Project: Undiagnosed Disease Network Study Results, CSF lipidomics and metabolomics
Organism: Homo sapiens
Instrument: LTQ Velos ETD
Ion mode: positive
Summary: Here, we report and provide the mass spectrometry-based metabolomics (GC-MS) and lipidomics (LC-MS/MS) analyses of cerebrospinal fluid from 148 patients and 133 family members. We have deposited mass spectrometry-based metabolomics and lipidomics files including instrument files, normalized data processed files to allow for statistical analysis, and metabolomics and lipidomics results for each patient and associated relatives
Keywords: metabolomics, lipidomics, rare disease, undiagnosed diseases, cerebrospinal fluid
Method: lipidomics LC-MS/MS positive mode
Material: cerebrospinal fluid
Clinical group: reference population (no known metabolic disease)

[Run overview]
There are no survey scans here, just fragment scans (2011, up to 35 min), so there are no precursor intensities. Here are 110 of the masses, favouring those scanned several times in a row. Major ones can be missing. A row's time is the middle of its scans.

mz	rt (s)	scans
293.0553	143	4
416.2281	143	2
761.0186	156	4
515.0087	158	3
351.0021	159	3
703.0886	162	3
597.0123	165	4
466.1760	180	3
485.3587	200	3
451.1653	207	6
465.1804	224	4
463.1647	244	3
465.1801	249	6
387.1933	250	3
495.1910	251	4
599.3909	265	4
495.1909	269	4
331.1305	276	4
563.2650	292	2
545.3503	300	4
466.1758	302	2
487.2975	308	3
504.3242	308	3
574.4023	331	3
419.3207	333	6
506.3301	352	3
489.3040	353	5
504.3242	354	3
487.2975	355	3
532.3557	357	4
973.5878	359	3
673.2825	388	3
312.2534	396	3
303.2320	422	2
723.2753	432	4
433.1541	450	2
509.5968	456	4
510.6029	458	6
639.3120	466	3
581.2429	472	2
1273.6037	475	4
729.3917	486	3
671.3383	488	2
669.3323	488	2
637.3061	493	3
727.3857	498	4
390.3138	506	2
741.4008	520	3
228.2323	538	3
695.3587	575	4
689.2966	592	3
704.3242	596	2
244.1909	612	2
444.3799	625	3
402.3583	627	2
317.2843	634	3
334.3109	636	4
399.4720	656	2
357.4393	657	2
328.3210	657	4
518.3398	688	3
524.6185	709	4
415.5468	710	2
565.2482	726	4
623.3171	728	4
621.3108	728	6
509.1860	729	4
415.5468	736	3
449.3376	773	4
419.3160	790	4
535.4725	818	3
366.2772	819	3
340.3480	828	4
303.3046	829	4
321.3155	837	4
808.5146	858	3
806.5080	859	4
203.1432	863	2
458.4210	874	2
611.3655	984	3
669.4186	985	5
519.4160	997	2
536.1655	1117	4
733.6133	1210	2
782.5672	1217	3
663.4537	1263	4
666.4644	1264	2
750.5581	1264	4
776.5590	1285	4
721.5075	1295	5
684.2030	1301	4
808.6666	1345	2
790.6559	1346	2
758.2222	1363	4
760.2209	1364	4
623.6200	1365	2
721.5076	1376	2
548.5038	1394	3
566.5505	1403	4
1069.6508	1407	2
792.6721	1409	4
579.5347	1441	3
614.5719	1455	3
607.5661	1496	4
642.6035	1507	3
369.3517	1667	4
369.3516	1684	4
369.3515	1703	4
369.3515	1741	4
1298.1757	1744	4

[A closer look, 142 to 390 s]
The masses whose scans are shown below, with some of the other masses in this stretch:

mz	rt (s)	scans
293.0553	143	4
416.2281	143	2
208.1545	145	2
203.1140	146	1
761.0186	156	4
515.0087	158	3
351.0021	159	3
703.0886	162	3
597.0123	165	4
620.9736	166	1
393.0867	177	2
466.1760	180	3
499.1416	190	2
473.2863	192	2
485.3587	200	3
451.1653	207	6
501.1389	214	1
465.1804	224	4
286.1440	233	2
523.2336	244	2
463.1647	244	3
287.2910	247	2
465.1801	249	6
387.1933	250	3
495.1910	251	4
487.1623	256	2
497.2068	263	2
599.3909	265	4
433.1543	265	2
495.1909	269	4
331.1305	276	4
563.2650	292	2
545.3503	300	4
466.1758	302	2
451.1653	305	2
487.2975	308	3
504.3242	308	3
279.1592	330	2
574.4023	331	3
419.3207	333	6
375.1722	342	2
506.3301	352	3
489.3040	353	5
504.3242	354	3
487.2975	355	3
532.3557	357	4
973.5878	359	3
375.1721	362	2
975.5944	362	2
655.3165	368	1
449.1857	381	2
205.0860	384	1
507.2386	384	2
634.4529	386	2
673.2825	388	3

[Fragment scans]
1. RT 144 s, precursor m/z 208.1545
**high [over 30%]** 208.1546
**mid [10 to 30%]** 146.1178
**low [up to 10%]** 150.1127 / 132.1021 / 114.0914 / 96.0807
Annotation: Ion formula C9H22NO4+; adduct and structure open. (p = 1.00).
Annotated peaks: m/z 208.1546 precursor; m/z 150.1127 C6H16NO3+ loss of C3H6O; m/z 146.1178 C7H16NO2+ loss of C2H6O2; m/z 132.1021 C6H14NO2+ loss of C3H8O2; m/z 114.0914 C6H12NO+; m/z 96.0807 C6H10N+
Candidates for C9H22NO4 [M]+, with the chance of each: tris(2-hydroxyethyl)-(2-hydroxypropyl)azanium, CC(O)C[N+](CCO)(CCO)CCO: 19%; tris(2-hydroxyethyl)-(3-hydroxypropyl)azanium, OCCC[N+](CCO)(CCO)CCO: 9%; none of these: 72%

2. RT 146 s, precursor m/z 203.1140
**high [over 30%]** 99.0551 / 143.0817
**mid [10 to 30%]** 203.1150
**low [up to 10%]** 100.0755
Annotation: Ion formula C7H15N4O3+; adduct and structure open. (p = 0.98).
Annotated peaks: m/z 203.1150 precursor; m/z 143.0817 C6H11N2O2+ loss of CH4N2O; m/z 100.0755 C5H10NO+ loss of C2H5N3O2; m/z 99.0551 C4H7N2O+ loss of C3H8N2O2

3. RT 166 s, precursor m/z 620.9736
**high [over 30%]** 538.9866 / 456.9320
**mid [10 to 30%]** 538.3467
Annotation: Likely inorganic or metal-containing ion. (p = 0.65)

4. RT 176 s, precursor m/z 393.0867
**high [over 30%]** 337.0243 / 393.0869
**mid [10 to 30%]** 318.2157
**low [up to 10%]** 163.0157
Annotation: Losses from the precursor: C4H8 to 337.0243. Candidate ion formulas, none certain: C15H23O8P2+, score 0.22. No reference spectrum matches.

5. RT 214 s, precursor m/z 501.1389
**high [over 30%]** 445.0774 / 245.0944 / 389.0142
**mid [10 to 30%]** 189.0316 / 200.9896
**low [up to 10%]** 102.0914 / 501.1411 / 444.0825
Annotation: Losses from the precursor: C4H8 to 445.0774. Low-mass fragments fit 102.0914 C5H12NO+. No formula scored well. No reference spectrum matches.

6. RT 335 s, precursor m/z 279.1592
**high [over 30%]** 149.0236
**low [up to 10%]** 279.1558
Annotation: Dibutyl phthalate, C16H22O4, [M+H]+, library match (level 2). SMILES CCCCOC(=O)c1ccccc1C(=O)OCCCC A positional isomer or stereoisomer could give the same spectrum. Class: Benzenoids / Benzene and substituted derivatives.
Annotated peaks: m/z 149.0236 C8H5O3+ loss of C8H18O

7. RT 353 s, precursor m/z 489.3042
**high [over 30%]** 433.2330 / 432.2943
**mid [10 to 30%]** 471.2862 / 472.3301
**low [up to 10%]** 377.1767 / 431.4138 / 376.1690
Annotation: Best ion formula, uncertain: C29H44O4P+. The selected precursor is its M+2 isotope peak.

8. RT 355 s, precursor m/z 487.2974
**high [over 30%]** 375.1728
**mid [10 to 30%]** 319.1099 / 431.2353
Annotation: [M+H]+ of C29H43O4P; best candidate, uncertain: CC(C)(C)c1cc2c(c(C(C)(C)C)c1)OP(=O)(O)Oc1c(cc(C(C)(C)C)cc1C(C)(C)C)C2. (p = 0.54). Class: Organic phosphoric acids and derivatives.
Annotated peaks: m/z 431.2353 C25H36O4P+ loss of C4H8; m/z 375.1728 C21H28O4P+ loss of C8H16; m/z 319.1099 C17H20O4P+ loss of C12H24
Candidates for C29H43O4P [M+H]+, with the chance of each: CC(C)(C)c1cc2c(c(C(C)(C)C)c1)OP(=O)(O)Oc1c(cc(C(C)(C)C)cc1C(C)(C)C)C2: 54%; CC(C)(C)c1ccc2c(C(C)(C)C)c1Cc1c(C(C)(C)C)ccc(c1C(C)(C)C)OP(=O)(O)O2: 4%; COP1(=O)Oc2c(cc(C(C)(C)C)cc2C(C)(C)C)-c2cc(C(C)(C)C)cc(C(C)(C)C)c2O1: 4%; CC(C)(C)c1cc2c(c(C(C)(C)C)c1)Cc1c(cc(C(C)(C)C)cc1C(C)(C)C)OP(=O)(O)O2: 4%; none of these: 34%

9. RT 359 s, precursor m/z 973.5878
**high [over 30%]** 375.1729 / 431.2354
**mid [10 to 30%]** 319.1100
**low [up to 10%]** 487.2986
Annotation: Elutes with scan 8, and the two masses fit one molecule, C29H43O4P, as [M+H]+ there and [2M+H]+ here. The ion is then C58H87O8P2+.
Annotated peaks: m/z 431.2354 C25H36O4P+; m/z 375.1729 C21H28O4P+; m/z 319.1100 C17H20O4P+

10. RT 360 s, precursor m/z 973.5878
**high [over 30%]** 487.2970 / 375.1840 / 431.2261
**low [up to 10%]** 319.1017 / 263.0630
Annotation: Elutes with scan 8, and the two masses fit one molecule, C29H43O4P, as [M+H]+ there and [2M+H]+ here. The ion is then C58H87O8P2+.
Annotated peaks: m/z 375.1840 C18H33O4P2+

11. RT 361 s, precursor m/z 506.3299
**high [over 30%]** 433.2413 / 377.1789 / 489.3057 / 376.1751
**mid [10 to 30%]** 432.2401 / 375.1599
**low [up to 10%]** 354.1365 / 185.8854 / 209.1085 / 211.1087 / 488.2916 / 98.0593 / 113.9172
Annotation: Best ion formula, uncertain: C29H47NO4P+. The selected precursor is its M+2 isotope peak.

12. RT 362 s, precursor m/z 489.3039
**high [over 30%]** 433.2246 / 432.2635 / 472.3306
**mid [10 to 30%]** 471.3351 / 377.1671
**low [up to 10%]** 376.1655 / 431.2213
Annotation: Best ion formula, uncertain: C29H44O4P+. The selected precursor is its M+2 isotope peak.

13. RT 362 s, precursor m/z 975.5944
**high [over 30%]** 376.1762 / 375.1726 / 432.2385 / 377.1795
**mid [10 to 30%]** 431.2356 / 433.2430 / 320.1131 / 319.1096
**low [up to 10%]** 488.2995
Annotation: Best ion formula, uncertain: C58H87O8P2+. The selected precursor is its M+2 isotope peak. (p = 0.79)

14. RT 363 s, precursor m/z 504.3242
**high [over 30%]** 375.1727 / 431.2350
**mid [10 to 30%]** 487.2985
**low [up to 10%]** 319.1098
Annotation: Elutes with scan 8, and the two masses fit one molecule, C29H43O4P, as [M+H]+ there and [M+NH4]+ here. So this ion is probably C29H47NO4P+.
Annotated peaks: m/z 487.2985 C29H44O4P+ loss of NH3; m/z 431.2350 C25H36O4P+ loss of C4H11N; m/z 375.1727 C21H28O4P+ loss of C8H19N; m/z 319.1098 C17H20O4P+ loss of C12H27N
Candidates for C29H43O4P [M+NH4]+, with the chance of each: CC(C)(C)c1cc2c(c(C(C)(C)C)c1)OP(=O)(O)Oc1c(cc(C(C)(C)C)cc1C(C)(C)C)C2: 47%; none of these: 53%

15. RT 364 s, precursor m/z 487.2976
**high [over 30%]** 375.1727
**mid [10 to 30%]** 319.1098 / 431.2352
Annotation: [M+H]+ of C29H43O4P; best candidate, uncertain: CC(C)(C)c1cc2c(c(C(C)(C)C)c1)OP(=O)(O)Oc1c(cc(C(C)(C)C)cc1C(C)(C)C)C2. (p = 0.54). Class: Organic phosphoric acids and derivatives.
Annotated peaks: m/z 431.2352 C25H36O4P+ loss of C4H8; m/z 375.1727 C21H28O4P+ loss of C8H16; m/z 319.1098 C17H20O4P+ loss of C12H24
Candidates for C29H43O4P [M+H]+, with the chance of each: CC(C)(C)c1cc2c(c(C(C)(C)C)c1)OP(=O)(O)Oc1c(cc(C(C)(C)C)cc1C(C)(C)C)C2: 54%; CC(C)(C)c1ccc2c(C(C)(C)C)c1Cc1c(C(C)(C)C)ccc(c1C(C)(C)C)OP(=O)(O)O2: 4%; COP1(=O)Oc2c(cc(C(C)(C)C)cc2C(C)(C)C)-c2cc(C(C)(C)C)cc(C(C)(C)C)c2O1: 4%; CC(C)(C)c1cc2c(c(C(C)(C)C)c1)Cc1c(cc(C(C)(C)C)cc1C(C)(C)C)OP(=O)(O)O2: 4%; none of these: 34%

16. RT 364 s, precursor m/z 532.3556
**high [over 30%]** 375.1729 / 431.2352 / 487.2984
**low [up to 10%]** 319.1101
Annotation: Losses from the precursor: C2H7N to 487.2984. Candidate ion formulas, none certain: C31H51NO4P+, score 0.36. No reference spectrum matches.

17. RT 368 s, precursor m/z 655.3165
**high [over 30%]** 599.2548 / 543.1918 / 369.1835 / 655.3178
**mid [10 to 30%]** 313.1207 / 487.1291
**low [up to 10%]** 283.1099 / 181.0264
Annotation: Losses from the precursor: C4H8 to 599.2548. Candidate ion formulas, none certain: C40H44N2NaO5+, score 0.19. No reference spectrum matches.

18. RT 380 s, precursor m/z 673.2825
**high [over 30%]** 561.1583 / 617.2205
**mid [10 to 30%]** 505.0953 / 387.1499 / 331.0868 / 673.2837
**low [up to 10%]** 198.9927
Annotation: Losses from the precursor: C4H8 to 617.2205. Candidate ion formulas, none certain: C33H46NaO13+, score 0.49. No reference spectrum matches.

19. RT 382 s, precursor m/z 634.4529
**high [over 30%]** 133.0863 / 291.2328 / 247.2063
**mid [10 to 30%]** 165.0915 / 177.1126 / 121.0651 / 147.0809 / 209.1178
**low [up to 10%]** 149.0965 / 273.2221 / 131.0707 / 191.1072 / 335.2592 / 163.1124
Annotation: [M+NH4]+ of C33H60O10; best candidate, uncertain: Nonoxynol-9, CCCCCCCCCc1ccc(OCCOCCOCCOCCOCCOCCOCCOCCOCCO)cc1. (p = 0.52). Class: Phenol ethers.
Annotated peaks: m/z 335.2592 C21H35O3+; m/z 291.2328 C19H31O2+; m/z 273.2221 C19H29O+; m/z 247.2063 C17H27O+; m/z 209.1178 C12H17O3+; m/z 191.1072 C12H15O2+; m/z 177.1126 C8H17O4+; m/z 165.0915 C10H13O2+; m/z 163.1124 C11H15O+; m/z 149.0965 C10H13O+; m/z 147.0809 C10H11O+; m/z 133.0863 C6H13O3+; m/z 131.0707 C6H11O3+; m/z 121.0651 C8H9O+
Candidates for C33H60O10 [M+NH4]+, with the chance of each: Nonoxynol-9, CCCCCCCCCc1ccc(OCCOCCOCCOCCOCCOCCOCCOCCOCCO)cc1: 52%; CCC(C)CCC(CC)c1ccc(OCCOCCOCCOCCOCCOCCOCCOCCOCCO)cc1: 7%; CCC(C)CC(C)(CC)c1ccc(OCCOCCOCCOCCOCCOCCOCCOCCOCCO)cc1: 6%; CCCCCCC(C)(C)c1ccc(OCCOCCOCCOCCOCCOCCOCCOCCOCCO)cc1: 5%; none of these: 30%

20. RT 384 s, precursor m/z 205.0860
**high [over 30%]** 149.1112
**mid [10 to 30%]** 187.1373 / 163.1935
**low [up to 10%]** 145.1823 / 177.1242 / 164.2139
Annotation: Best ion formula, uncertain: C12H13O3+. A better scan would help confirm this. Some main peaks are unassigned, so the spectrum may be mixed.

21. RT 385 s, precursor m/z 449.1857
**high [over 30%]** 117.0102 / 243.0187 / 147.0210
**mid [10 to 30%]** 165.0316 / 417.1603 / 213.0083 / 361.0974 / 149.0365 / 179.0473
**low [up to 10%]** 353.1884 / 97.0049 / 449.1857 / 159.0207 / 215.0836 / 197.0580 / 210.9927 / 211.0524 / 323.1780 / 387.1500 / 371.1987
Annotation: Best ion formula, uncertain: C20H35O7P2+. (p = 0.58).
Annotated peaks: m/z 449.1857 precursor; m/z 417.1603 C19H31O6P2+ loss of CH4O; m/z 387.1500 C18H29O5P2+ loss of C2H6O2; m/z 361.0974 C15H23O6P2+ loss of C5H12O; m/z 353.1884 C19H30O4P+ loss of CH5O3P; m/z 323.1780 C18H28O3P+ loss of C2H7O4P; m/z 243.0187 C6H13O6P2+; m/z 215.0836 C10H16O3P+; m/z 213.0083 C5H11O5P2+; m/z 211.0524 C10H12O3P+; m/z 210.9927 C5H9O5P2+; m/z 179.0473 C6H12O4P+; m/z 165.0316 C5H10O4P+; m/z 159.0207 C6H8O3P+; m/z 149.0365 C5H10O3P+; m/z 147.0210 C5H8O3P+; m/z 97.0049 CH6O3P+

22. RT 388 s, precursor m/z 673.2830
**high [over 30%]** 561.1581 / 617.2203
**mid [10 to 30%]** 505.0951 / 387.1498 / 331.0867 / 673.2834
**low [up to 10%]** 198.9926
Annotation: Losses from the precursor: C4H8 to 617.2203. Candidate ion formulas, none certain: C33H46NaO13+, score 0.50. The first would be C33H46O13 as [M+Na]+. Under C33H46NaO13+: fragments: 617.2203 C29H38NaO13+, 561.1581 C25H30NaO13+, 505.0951 C21H22NaO13+, 387.1498 C14H27O12+, 331.0867 C10H19O12+. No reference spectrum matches.

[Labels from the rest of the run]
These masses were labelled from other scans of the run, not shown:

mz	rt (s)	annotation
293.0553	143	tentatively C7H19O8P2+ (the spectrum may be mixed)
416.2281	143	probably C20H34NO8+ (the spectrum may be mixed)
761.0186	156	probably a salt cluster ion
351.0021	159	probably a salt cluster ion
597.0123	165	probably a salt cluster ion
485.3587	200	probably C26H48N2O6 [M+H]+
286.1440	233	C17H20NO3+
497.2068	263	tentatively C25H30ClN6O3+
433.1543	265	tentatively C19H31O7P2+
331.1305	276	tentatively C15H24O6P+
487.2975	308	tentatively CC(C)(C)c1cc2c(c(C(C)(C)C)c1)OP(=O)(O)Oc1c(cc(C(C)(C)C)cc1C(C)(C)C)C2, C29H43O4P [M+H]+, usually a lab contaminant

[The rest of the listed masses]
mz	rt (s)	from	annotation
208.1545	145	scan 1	C9H22NO4+
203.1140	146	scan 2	C7H15N4O3+
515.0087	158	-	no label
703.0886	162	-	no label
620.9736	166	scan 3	probably an inorganic or metal-containing ion
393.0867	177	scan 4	no label
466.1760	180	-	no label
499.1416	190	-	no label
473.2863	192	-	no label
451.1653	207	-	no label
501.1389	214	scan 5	no label
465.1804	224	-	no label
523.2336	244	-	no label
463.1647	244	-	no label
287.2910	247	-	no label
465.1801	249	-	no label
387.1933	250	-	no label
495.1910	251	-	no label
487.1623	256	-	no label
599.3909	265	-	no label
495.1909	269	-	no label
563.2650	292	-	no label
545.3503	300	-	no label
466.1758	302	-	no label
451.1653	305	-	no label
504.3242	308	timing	probably [M+NH4]+ of the molecule that gives 487.2975 (C29H43O4P), usually a lab contaminant
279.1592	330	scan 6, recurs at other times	putatively Dibutyl phthalate or an isomer, C16H22O4 [M+H]+, usually a lab contaminant (perhaps background, or a peak's tail)
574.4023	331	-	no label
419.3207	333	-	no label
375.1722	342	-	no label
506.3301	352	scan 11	perhaps an isotope peak of C29H47NO4P+
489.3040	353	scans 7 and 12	perhaps an isotope peak of C29H44O4P+
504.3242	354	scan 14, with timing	probably [M+NH4]+ of the molecule that gives 487.2975 (C29H43O4P), usually a lab contaminant
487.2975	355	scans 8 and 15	tentatively CC(C)(C)c1cc2c(c(C(C)(C)C)c1)OP(=O)(O)Oc1c(cc(C(C)(C)C)cc1C(C)(C)C)C2, C29H43O4P [M+H]+, usually a lab contaminant
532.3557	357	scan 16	no label
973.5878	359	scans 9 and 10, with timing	probably [2M+H]+ of the molecule that gives 487.2975 (C29H43O4P), usually a lab contaminant
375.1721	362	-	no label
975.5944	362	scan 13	perhaps an isotope peak of C58H87O8P2+
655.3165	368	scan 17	no label
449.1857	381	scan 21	tentatively C20H35O7P2+
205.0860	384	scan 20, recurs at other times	tentatively C12H13O3+ (the spectrum may be mixed) (perhaps background, or a peak's tail)
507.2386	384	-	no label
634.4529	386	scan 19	tentatively Nonoxynol-9, C33H60O10 [M+NH4]+, usually a lab contaminant
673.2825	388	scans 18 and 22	no label

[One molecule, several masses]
- At 308 s, 2 masses probably come from one molecule, tentatively CC(C)(C)c1cc2c(c(C(C)(C)C)c1)OP(=O)(O)Oc1c(cc(C(C)(C)C)cc1C(C)(C)C)C2 (C29H43O4P), usually a lab contaminant: 487.2975 [M+H]+ and 504.3242 [M+NH4]+.
- At 355 s, 3 masses probably come from one molecule, tentatively CC(C)(C)c1cc2c(c(C(C)(C)C)c1)OP(=O)(O)Oc1c(cc(C(C)(C)C)cc1C(C)(C)C)C2 (C29H43O4P), usually a lab contaminant: 487.2975 [M+H]+, 504.3242 [M+NH4]+ and 973.5878 [2M+H]+.